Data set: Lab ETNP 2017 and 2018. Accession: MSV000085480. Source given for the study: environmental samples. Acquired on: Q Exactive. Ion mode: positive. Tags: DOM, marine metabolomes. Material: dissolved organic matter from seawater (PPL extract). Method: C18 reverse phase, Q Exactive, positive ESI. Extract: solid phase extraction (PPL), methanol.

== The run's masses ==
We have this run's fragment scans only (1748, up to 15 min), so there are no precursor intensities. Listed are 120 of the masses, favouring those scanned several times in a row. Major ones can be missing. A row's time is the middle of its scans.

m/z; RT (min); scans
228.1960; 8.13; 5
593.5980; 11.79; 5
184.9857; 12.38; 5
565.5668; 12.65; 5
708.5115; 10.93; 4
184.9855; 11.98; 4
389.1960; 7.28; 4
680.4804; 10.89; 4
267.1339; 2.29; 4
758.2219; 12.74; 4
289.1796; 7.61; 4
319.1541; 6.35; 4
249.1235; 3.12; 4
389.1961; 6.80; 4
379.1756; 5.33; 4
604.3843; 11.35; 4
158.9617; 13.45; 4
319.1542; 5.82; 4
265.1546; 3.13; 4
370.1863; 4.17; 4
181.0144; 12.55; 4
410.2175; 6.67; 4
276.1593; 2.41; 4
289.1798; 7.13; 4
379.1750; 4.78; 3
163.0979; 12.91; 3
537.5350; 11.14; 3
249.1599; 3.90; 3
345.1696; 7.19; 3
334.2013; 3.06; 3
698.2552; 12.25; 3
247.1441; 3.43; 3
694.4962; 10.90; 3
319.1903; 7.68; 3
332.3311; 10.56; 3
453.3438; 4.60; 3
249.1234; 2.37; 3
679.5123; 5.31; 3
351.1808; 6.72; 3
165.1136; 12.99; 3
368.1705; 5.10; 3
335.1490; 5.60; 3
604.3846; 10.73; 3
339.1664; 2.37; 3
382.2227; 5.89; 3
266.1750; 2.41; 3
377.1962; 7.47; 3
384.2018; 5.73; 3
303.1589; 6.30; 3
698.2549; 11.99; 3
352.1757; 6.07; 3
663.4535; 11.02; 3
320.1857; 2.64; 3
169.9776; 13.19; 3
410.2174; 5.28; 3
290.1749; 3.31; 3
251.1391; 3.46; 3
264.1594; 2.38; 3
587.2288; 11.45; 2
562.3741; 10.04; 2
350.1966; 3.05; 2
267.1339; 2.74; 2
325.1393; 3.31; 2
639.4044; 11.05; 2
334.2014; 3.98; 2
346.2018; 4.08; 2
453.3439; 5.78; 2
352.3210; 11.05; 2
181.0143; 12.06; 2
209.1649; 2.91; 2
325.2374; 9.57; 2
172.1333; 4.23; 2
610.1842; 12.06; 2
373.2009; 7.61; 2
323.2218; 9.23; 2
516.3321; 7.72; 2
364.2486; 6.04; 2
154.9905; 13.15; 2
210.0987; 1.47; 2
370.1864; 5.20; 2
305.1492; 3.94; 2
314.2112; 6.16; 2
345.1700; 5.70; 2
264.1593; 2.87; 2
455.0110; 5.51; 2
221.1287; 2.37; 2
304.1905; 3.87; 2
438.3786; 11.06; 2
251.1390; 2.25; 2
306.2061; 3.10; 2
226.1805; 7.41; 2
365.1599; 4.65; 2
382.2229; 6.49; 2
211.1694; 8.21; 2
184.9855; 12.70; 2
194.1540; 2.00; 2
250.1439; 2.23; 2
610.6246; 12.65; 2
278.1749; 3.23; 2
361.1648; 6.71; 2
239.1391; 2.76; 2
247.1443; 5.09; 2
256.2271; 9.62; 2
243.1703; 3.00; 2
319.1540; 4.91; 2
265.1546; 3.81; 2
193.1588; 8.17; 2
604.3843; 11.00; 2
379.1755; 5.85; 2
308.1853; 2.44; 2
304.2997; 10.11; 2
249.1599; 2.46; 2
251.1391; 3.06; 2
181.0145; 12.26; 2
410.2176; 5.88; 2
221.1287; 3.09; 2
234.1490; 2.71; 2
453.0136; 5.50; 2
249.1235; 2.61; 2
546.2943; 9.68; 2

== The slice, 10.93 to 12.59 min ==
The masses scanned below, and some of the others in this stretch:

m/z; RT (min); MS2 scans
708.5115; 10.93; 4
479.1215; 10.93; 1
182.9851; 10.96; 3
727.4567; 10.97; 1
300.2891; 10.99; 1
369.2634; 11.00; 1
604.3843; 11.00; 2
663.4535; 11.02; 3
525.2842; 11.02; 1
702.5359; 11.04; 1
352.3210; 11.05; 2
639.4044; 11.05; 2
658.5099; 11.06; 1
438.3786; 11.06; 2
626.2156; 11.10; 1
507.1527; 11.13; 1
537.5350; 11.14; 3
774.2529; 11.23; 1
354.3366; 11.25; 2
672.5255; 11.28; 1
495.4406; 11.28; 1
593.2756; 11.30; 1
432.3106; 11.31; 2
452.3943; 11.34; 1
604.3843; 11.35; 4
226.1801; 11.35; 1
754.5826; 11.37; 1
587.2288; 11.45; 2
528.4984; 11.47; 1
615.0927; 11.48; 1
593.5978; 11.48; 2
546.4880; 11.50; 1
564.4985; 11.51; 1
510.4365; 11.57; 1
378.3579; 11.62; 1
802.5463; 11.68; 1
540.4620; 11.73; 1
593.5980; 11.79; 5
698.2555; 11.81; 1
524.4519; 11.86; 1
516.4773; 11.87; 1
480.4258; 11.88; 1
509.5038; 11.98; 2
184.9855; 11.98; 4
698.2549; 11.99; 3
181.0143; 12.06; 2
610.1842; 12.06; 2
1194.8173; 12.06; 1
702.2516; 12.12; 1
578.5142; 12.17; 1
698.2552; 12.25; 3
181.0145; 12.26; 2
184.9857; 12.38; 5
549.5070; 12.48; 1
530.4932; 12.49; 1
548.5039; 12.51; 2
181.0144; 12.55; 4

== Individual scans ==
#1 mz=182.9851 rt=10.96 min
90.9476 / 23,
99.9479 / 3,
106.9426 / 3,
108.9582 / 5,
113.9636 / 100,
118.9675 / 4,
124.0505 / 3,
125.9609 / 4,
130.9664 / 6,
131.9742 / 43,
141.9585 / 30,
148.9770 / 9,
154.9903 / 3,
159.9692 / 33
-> Reads as iron adduct ion (FeC5H7N2O2+). Confidence 0.91.

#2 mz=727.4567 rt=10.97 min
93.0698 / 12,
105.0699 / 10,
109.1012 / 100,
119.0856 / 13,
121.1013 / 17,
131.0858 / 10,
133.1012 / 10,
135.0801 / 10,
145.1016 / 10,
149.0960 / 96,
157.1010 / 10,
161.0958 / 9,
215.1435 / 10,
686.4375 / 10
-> Best ion formula, uncertain: C46H63O7+. Confidence 0.64.
Peak assignments:
  93.0698 C7H9+
  105.0699 C8H9+
  109.1012 C8H13+
  119.0856 C9H11+
  121.1013 C9H13+
  131.0858 C10H11+
  133.1012 C10H13+
  135.0801 C9H11O+
  145.1016 C11H13+
  149.0960 C10H13O+
  157.1010 C12H13+
  161.0958 C11H13O+
  215.1435 C15H19O+

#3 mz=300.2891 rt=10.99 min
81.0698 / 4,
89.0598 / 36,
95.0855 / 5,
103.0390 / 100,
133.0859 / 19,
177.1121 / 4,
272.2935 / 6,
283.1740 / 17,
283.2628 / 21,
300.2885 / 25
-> The ion is C18H38NO2+. May be an in-source fragment. Some main peaks are unassigned, so the spectrum may be mixed.

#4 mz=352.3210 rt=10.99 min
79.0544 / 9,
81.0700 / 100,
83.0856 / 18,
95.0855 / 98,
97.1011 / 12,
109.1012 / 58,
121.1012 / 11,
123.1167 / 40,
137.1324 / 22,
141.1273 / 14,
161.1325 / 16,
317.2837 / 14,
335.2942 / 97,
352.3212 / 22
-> A weak lead: FA 22:3, C22H38O2, [M+NH4]+. Confidence 0.55.
Peak assignments:
  79.0544 C6H7+
  81.0700 C6H9+
  83.0856 C6H11+
  95.0855 C7H11+
  97.1011 C7H13+
  109.1012 C8H13+
  121.1012 C9H13+
  123.1167 C9H15+
  137.1324 C10H17+
  141.1273 C9H17O+
  161.1325 C12H17+
  317.2837 C22H37O+ (loss of H2O + NH3)
  335.2942 C22H39O2+ (loss of NH3)
  352.3212 C22H42NO2+ (precursor)

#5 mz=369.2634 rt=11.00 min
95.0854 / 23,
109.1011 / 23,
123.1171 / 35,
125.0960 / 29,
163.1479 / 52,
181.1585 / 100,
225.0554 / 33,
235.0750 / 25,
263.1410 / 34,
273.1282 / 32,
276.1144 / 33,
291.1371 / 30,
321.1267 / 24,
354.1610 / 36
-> Low-mass fragments fit 163.1479 C12H19+, 125.0960 C8H13O+, 123.1171 C9H15+, 109.1011 C8H13+, 95.0854 C7H11+.

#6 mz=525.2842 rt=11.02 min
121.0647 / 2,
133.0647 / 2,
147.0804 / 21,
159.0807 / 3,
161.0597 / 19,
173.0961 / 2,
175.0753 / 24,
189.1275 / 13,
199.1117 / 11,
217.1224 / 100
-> Formula candidates: C31H41O7+, score 0.65; C23H45N2O9S+, score 0.14. The first would be C31H40O7 as [M+H]+. Under C31H41O7+: fragments: 217.1224 C14H17O2+, 199.1117 C14H15O+, 189.1275 C13H17O+, 175.0753 C11H11O2+, 161.0597 C10H9O2+, 147.0804 C10H11O+.

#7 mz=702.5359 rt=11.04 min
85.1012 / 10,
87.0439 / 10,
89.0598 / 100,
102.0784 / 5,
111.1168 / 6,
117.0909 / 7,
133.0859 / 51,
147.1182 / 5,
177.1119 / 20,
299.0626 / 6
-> Ion C35H76NO12+, likely [M+NH4]+ of C35H72O12; structure open. Confidence 0.78.
Structure candidates for C35H72O12 [M+NH4]+, most likely first:
  CCCCCCCCCCCCCOCCOCCOCCOCCOCCOCCOCCOCCOCCOCCOCCO (0.47)
  CC(C)CCCCCCCCCCOCCOCCOCCOCCOCCOCCOCCOCCOCCOCCOCCO (0.04)
  not listed (0.49)
Peak assignments:
  85.1012 C6H13+
  87.0439 C4H7O2+
  89.0598 C4H9O2+
  111.1168 C8H15+
  117.0909 C6H13O2+
  133.0859 C6H13O3+
  177.1119 C8H17O4+

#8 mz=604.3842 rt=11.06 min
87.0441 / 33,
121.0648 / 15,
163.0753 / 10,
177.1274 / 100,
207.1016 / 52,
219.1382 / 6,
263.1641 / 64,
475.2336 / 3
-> Likely Cc1cc(CCC(=O)OCCOCCOCCOC(=O)CCc2cc(C)c(O)c(C(C)(C)C)c2)cc(C(C)(C)C)c1O (C34H50O8, [M+NH4]+). Confidence 0.85. Class: Benzene and substituted derivatives.
Structure candidates for C34H50O8 [M+NH4]+, most likely first:
  Cc1cc(CCC(=O)OCCOCCOCCOC(=O)CCc2cc(C)c(O)c(C(C)(C)C)c2)cc(C(C)(C)C)c1O (0.85)
  not listed (0.15)
Peak assignments:
  87.0441 C4H7O2+
  121.0648 C8H9O+
  163.0753 C10H11O2+
  177.1274 C12H17O+
  207.1016 C12H15O3+
  219.1382 C14H19O2+
  263.1641 C16H23O3+

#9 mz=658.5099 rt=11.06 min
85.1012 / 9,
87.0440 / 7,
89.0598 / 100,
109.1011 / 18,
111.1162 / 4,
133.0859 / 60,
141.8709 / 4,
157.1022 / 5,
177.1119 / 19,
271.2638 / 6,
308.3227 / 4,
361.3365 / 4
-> [M+NH4]+ of C33H68O11; a weak lead is C13-Alcohol-10-ethoxylate, CCCCCCCCCCCCCOCCOCCOCCOCCOCCOCCOCCOCCOCCOCCO or something close to it. Confidence 0.52. Class: Organooxygen compounds.
Structure candidates for C33H68O11 [M+NH4]+, most likely first:
  C13-Alcohol-10-ethoxylate, CCCCCCCCCCCCCOCCOCCOCCOCCOCCOCCOCCOCCOCCOCCO (0.41)
  CC(C)CCCCCCCCCCOCCOCCOCCOCCOCCOCCOCCOCCOCCOCCO (0.05)
  not listed (0.54)
Peak assignments:
  85.1012 C6H13+
  87.0440 C4H7O2+
  89.0598 C4H9O2+
  109.1011 C8H13+
  111.1162 C8H15+
  133.0859 C6H13O3+
  177.1119 C8H17O4+
  271.2638 C17H35O2+

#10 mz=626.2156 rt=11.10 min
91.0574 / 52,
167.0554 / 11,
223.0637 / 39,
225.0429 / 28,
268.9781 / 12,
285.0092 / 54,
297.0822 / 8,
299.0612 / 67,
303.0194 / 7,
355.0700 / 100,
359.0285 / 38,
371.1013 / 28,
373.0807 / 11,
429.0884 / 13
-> Reads as siloxane background ion. Confidence 0.95.

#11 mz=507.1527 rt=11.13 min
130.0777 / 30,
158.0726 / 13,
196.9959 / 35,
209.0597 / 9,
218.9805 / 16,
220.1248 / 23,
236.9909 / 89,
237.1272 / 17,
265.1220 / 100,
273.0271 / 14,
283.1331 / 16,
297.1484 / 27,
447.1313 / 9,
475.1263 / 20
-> Reads as calcium adduct ion (CaC15H35N2O12S+). Confidence 0.63.

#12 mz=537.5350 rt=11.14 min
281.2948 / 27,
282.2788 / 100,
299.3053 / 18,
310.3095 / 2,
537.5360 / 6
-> [M+H]+ of C34H68N2O2; probably N-[2-(hexadecanoylamino)ethyl]hexadecanamide, CCCCCCCCCCCCCCCC(=O)NCCNC(=O)CCCCCCCCCCCCCCC or a near isomer. Confidence 0.73. Class: Fatty Acyls.
Peak assignments:
  281.2948 C18H37N2+
  282.2788 C18H36NO+
  299.3053 C18H39N2O+
  537.5360 C34H69N2O2+ (precursor)

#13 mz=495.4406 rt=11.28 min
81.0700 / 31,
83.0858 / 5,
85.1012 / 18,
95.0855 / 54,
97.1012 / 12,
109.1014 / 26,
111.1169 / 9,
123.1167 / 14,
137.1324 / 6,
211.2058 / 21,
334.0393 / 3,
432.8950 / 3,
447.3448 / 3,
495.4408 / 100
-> Best ion formula, uncertain: C31H59O4+. Confidence 0.80.
Peak assignments:
  81.0700 C6H9+
  83.0858 C6H11+
  85.1012 C6H13+
  95.0855 C7H11+
  97.1012 C7H13+
  109.1014 C8H13+
  111.1169 C8H15+
  123.1167 C9H15+
  137.1324 C10H17+
  211.2058 C14H27O+
  495.4408 C31H59O4+ (precursor)

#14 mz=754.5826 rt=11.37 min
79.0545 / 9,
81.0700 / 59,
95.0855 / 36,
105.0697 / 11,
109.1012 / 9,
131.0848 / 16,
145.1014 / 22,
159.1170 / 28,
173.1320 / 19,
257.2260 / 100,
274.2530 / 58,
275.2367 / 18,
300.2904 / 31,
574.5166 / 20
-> Likely the lipid HexCer 37:3;O3 (C43H79NO9, [M+H]+). Confidence 0.78.
Peak assignments:
  79.0545 C6H7+
  81.0700 C6H9+
  95.0855 C7H11+
  105.0697 C8H9+
  109.1012 C8H13+
  131.0848 C10H11+
  145.1014 C11H13+
  159.1170 C12H15+
  173.1320 C13H17+
  257.2260 C19H29+
  274.2530 C19H32N+
  275.2367 C19H31O+
  300.2904 C18H38NO2+

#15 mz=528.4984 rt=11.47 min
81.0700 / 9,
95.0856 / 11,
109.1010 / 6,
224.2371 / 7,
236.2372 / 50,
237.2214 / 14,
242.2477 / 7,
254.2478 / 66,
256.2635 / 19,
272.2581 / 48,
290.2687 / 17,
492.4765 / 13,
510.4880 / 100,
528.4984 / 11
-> Likely the lipid Cer 32:0;O3 (C32H65NO4, [M+H]+). Confidence 0.75.
Peak assignments:
  81.0700 C6H9+
  95.0856 C7H11+
  109.1010 C8H13+
  224.2371 C15H30N+
  236.2372 C16H30N+
  237.2214 C16H29O+
  242.2477 C15H32NO+
  254.2478 C16H32NO+
  256.2635 C16H34NO+
  272.2581 C16H34NO2+
  290.2687 C16H36NO3+
  492.4765 C32H62NO2+ (loss of 2 H2O)
  510.4880 C32H64NO3+ (loss of H2O)
  528.4984 C32H66NO4+ (precursor)

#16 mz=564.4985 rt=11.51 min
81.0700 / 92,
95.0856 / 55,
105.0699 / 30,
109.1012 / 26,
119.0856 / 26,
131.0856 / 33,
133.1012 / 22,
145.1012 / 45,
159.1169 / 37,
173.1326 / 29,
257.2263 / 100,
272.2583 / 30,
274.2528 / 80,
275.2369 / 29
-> The ion is C35H66NO4+. Confidence 1.00.
Peak assignments:
  81.0700 C6H9+
  95.0856 C7H11+
  105.0699 C8H9+
  109.1012 C8H13+
  119.0856 C9H11+
  131.0856 C10H11+
  133.1012 C10H13+
  145.1012 C11H13+
  159.1169 C12H15+
  173.1326 C13H17+
  257.2263 C19H29+
  272.2583 C16H34NO2+
  274.2528 C19H32N+
  275.2369 C19H31O+

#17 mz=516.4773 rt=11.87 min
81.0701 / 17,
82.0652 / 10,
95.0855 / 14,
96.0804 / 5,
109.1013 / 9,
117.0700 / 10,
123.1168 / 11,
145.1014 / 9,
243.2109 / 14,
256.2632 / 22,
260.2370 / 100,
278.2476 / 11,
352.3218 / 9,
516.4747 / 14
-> Likely the lipid Cer 34:3;O2 (C34H63NO3, [M+H-H2O]+). Confidence 0.74.
Peak assignments:
  81.0701 C6H9+
  82.0652 C5H8N+
  95.0855 C7H11+
  96.0804 C6H10N+
  109.1013 C8H13+
  117.0700 C9H9+
  123.1168 C9H15+
  145.1014 C11H13+
  243.2109 C18H27+
  256.2632 C16H34NO+
  260.2370 C18H30N+
  278.2476 C18H32NO+
  352.3218 C22H42NO2+ (loss of C12H20)
  516.4747 C34H62NO2+ (precursor)

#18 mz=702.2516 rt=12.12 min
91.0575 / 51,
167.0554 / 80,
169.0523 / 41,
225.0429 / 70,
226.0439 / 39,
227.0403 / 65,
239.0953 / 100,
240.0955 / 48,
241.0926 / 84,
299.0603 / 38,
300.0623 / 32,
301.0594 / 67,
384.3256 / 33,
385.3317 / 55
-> No confident match or formula.

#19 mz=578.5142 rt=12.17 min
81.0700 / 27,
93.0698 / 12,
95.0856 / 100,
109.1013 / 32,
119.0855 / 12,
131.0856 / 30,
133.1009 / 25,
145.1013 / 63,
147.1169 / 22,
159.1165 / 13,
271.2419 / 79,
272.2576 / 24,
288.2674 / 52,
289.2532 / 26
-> Best ion formula, uncertain: C36H68NO4+. Confidence 0.82.
Peak assignments:
  81.0700 C6H9+
  93.0698 C7H9+
  95.0856 C7H11+
  109.1013 C8H13+
  119.0855 C9H11+
  131.0856 C10H11+
  133.1009 C10H13+
  145.1013 C11H13+
  147.1169 C11H15+
  159.1165 C12H15+
  271.2419 C20H31+
  272.2576 C16H34NO2+
  289.2532 C20H33O+

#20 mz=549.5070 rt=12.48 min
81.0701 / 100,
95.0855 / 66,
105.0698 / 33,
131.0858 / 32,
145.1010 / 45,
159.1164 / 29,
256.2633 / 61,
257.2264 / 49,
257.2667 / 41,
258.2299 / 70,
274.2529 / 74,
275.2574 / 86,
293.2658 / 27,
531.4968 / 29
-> The ion is C35H66NO3+. The selected precursor is its M+1 isotope peak. Confidence 0.96.

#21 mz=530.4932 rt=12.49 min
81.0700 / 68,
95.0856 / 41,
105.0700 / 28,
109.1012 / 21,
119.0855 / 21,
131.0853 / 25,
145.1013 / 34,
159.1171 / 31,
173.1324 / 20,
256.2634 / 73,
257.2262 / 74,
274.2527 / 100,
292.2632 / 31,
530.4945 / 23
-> The ion is C35H64NO2+. Confidence 0.96.
Peak assignments:
  81.0700 C6H9+
  95.0856 C7H11+
  105.0700 C8H9+
  109.1012 C8H13+
  119.0855 C9H11+
  131.0853 C10H11+
  145.1013 C11H13+
  159.1171 C12H15+
  173.1324 C13H17+
  256.2634 C16H34NO+
  257.2262 C19H29+
  274.2527 C19H32N+
  292.2632 C19H34NO+
  530.4945 C35H64NO2+ (precursor)

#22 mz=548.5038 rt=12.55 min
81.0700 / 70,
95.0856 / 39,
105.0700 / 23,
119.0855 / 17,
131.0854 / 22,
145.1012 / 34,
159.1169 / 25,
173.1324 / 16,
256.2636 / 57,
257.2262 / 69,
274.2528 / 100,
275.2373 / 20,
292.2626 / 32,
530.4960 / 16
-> A weak lead: Cer 35:3;O2, C35H65NO3, [M+H]+. Confidence 0.83.
Peak assignments:
  81.0700 C6H9+
  95.0856 C7H11+
  105.0700 C8H9+
  119.0855 C9H11+
  131.0854 C10H11+
  145.1012 C11H13+
  159.1169 C12H15+
  173.1324 C13H17+
  256.2636 C16H34NO+
  257.2262 C19H29+
  274.2528 C19H32N+
  275.2373 C19H31O+
  292.2626 C19H34NO+

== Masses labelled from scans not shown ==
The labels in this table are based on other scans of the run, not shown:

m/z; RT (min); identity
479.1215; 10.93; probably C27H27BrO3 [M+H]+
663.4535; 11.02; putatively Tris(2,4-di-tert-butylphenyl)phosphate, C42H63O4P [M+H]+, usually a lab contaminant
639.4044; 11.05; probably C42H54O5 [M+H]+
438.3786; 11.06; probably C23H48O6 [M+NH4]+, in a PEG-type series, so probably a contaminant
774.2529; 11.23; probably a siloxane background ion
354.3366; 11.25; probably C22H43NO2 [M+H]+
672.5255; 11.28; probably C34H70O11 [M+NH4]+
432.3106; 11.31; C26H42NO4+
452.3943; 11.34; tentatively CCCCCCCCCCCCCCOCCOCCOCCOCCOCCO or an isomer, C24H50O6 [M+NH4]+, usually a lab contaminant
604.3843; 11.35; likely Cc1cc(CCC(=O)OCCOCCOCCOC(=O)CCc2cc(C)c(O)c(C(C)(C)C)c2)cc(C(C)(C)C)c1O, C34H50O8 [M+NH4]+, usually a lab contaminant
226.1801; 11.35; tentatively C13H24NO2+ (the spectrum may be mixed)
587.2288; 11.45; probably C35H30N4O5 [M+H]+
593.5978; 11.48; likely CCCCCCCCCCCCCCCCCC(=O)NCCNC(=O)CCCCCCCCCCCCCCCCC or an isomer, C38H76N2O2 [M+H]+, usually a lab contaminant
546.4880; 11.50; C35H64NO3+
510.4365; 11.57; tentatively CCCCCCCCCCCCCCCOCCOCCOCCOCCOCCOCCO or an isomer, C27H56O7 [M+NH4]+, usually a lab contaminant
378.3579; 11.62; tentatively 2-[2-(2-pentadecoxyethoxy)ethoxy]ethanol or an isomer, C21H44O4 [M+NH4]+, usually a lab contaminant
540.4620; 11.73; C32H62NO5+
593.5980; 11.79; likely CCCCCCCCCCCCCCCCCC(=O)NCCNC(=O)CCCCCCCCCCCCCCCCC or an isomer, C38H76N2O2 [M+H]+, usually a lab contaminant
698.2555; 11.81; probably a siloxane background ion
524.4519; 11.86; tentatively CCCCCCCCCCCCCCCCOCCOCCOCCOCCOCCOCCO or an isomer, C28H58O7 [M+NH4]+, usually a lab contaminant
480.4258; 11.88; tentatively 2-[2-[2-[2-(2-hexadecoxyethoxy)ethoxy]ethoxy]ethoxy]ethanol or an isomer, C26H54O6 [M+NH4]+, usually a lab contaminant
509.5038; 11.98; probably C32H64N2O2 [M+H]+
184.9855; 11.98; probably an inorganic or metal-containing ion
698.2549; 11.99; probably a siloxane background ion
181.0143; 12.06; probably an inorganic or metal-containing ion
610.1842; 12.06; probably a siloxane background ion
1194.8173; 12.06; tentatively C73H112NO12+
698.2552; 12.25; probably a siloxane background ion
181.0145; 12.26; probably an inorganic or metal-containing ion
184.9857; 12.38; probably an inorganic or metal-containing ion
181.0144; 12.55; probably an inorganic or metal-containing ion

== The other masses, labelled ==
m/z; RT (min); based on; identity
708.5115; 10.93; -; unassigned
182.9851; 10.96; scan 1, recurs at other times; probably an iron adduct ion (perhaps background, or a peak's tail)
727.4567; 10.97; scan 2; tentatively C46H63O7+
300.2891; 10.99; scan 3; probably C18H38NO2+ (the spectrum may be mixed)
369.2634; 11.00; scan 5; unassigned
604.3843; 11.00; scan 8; likely Cc1cc(CCC(=O)OCCOCCOCCOC(=O)CCc2cc(C)c(O)c(C(C)(C)C)c2)cc(C(C)(C)C)c1O, C34H50O8 [M+NH4]+, usually a lab contaminant
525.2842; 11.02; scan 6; unassigned
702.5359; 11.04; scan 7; probably C35H72O12 [M+NH4]+
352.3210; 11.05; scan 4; tentatively FA 22:3, C22H38O2 [M+NH4]+
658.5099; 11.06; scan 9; tentatively C13-Alcohol-10-ethoxylate or an isomer, C33H68O11 [M+NH4]+, usually a lab contaminant
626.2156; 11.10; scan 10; probably a siloxane background ion
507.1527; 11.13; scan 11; probably a calcium adduct ion
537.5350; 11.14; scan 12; likely N-[2-(hexadecanoylamino)ethyl]hexadecanamide or an isomer, C34H68N2O2 [M+H]+, usually a lab contaminant
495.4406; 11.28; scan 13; tentatively C31H59O4+
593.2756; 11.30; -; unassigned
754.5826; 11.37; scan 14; likely HexCer 37:3;O3, C43H79NO9 [M+H]+
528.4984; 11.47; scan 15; likely Cer 32:0;O3, C32H65NO4 [M+H]+
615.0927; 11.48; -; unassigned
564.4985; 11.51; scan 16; C35H66NO4+
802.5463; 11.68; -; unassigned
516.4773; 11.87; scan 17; likely Cer 34:3;O2, C34H63NO3 [M+H-H2O]+
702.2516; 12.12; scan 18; unassigned
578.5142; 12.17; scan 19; tentatively C36H68NO4+
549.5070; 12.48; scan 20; perhaps an isotope peak of C35H66NO3+
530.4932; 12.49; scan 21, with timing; probably [M+H-H2O]+ of the molecule that gives 548.5039 (tentatively Cer 35:3;O2)
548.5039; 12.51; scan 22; tentatively Cer 35:3;O2, C35H65NO3 [M+H]+

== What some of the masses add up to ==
- At 12.51 min, 2 masses probably come from one molecule, tentatively Cer 35:3;O2 (C35H65NO3): 548.5039 [M+H]+ and 530.4932 [M+H-H2O]+.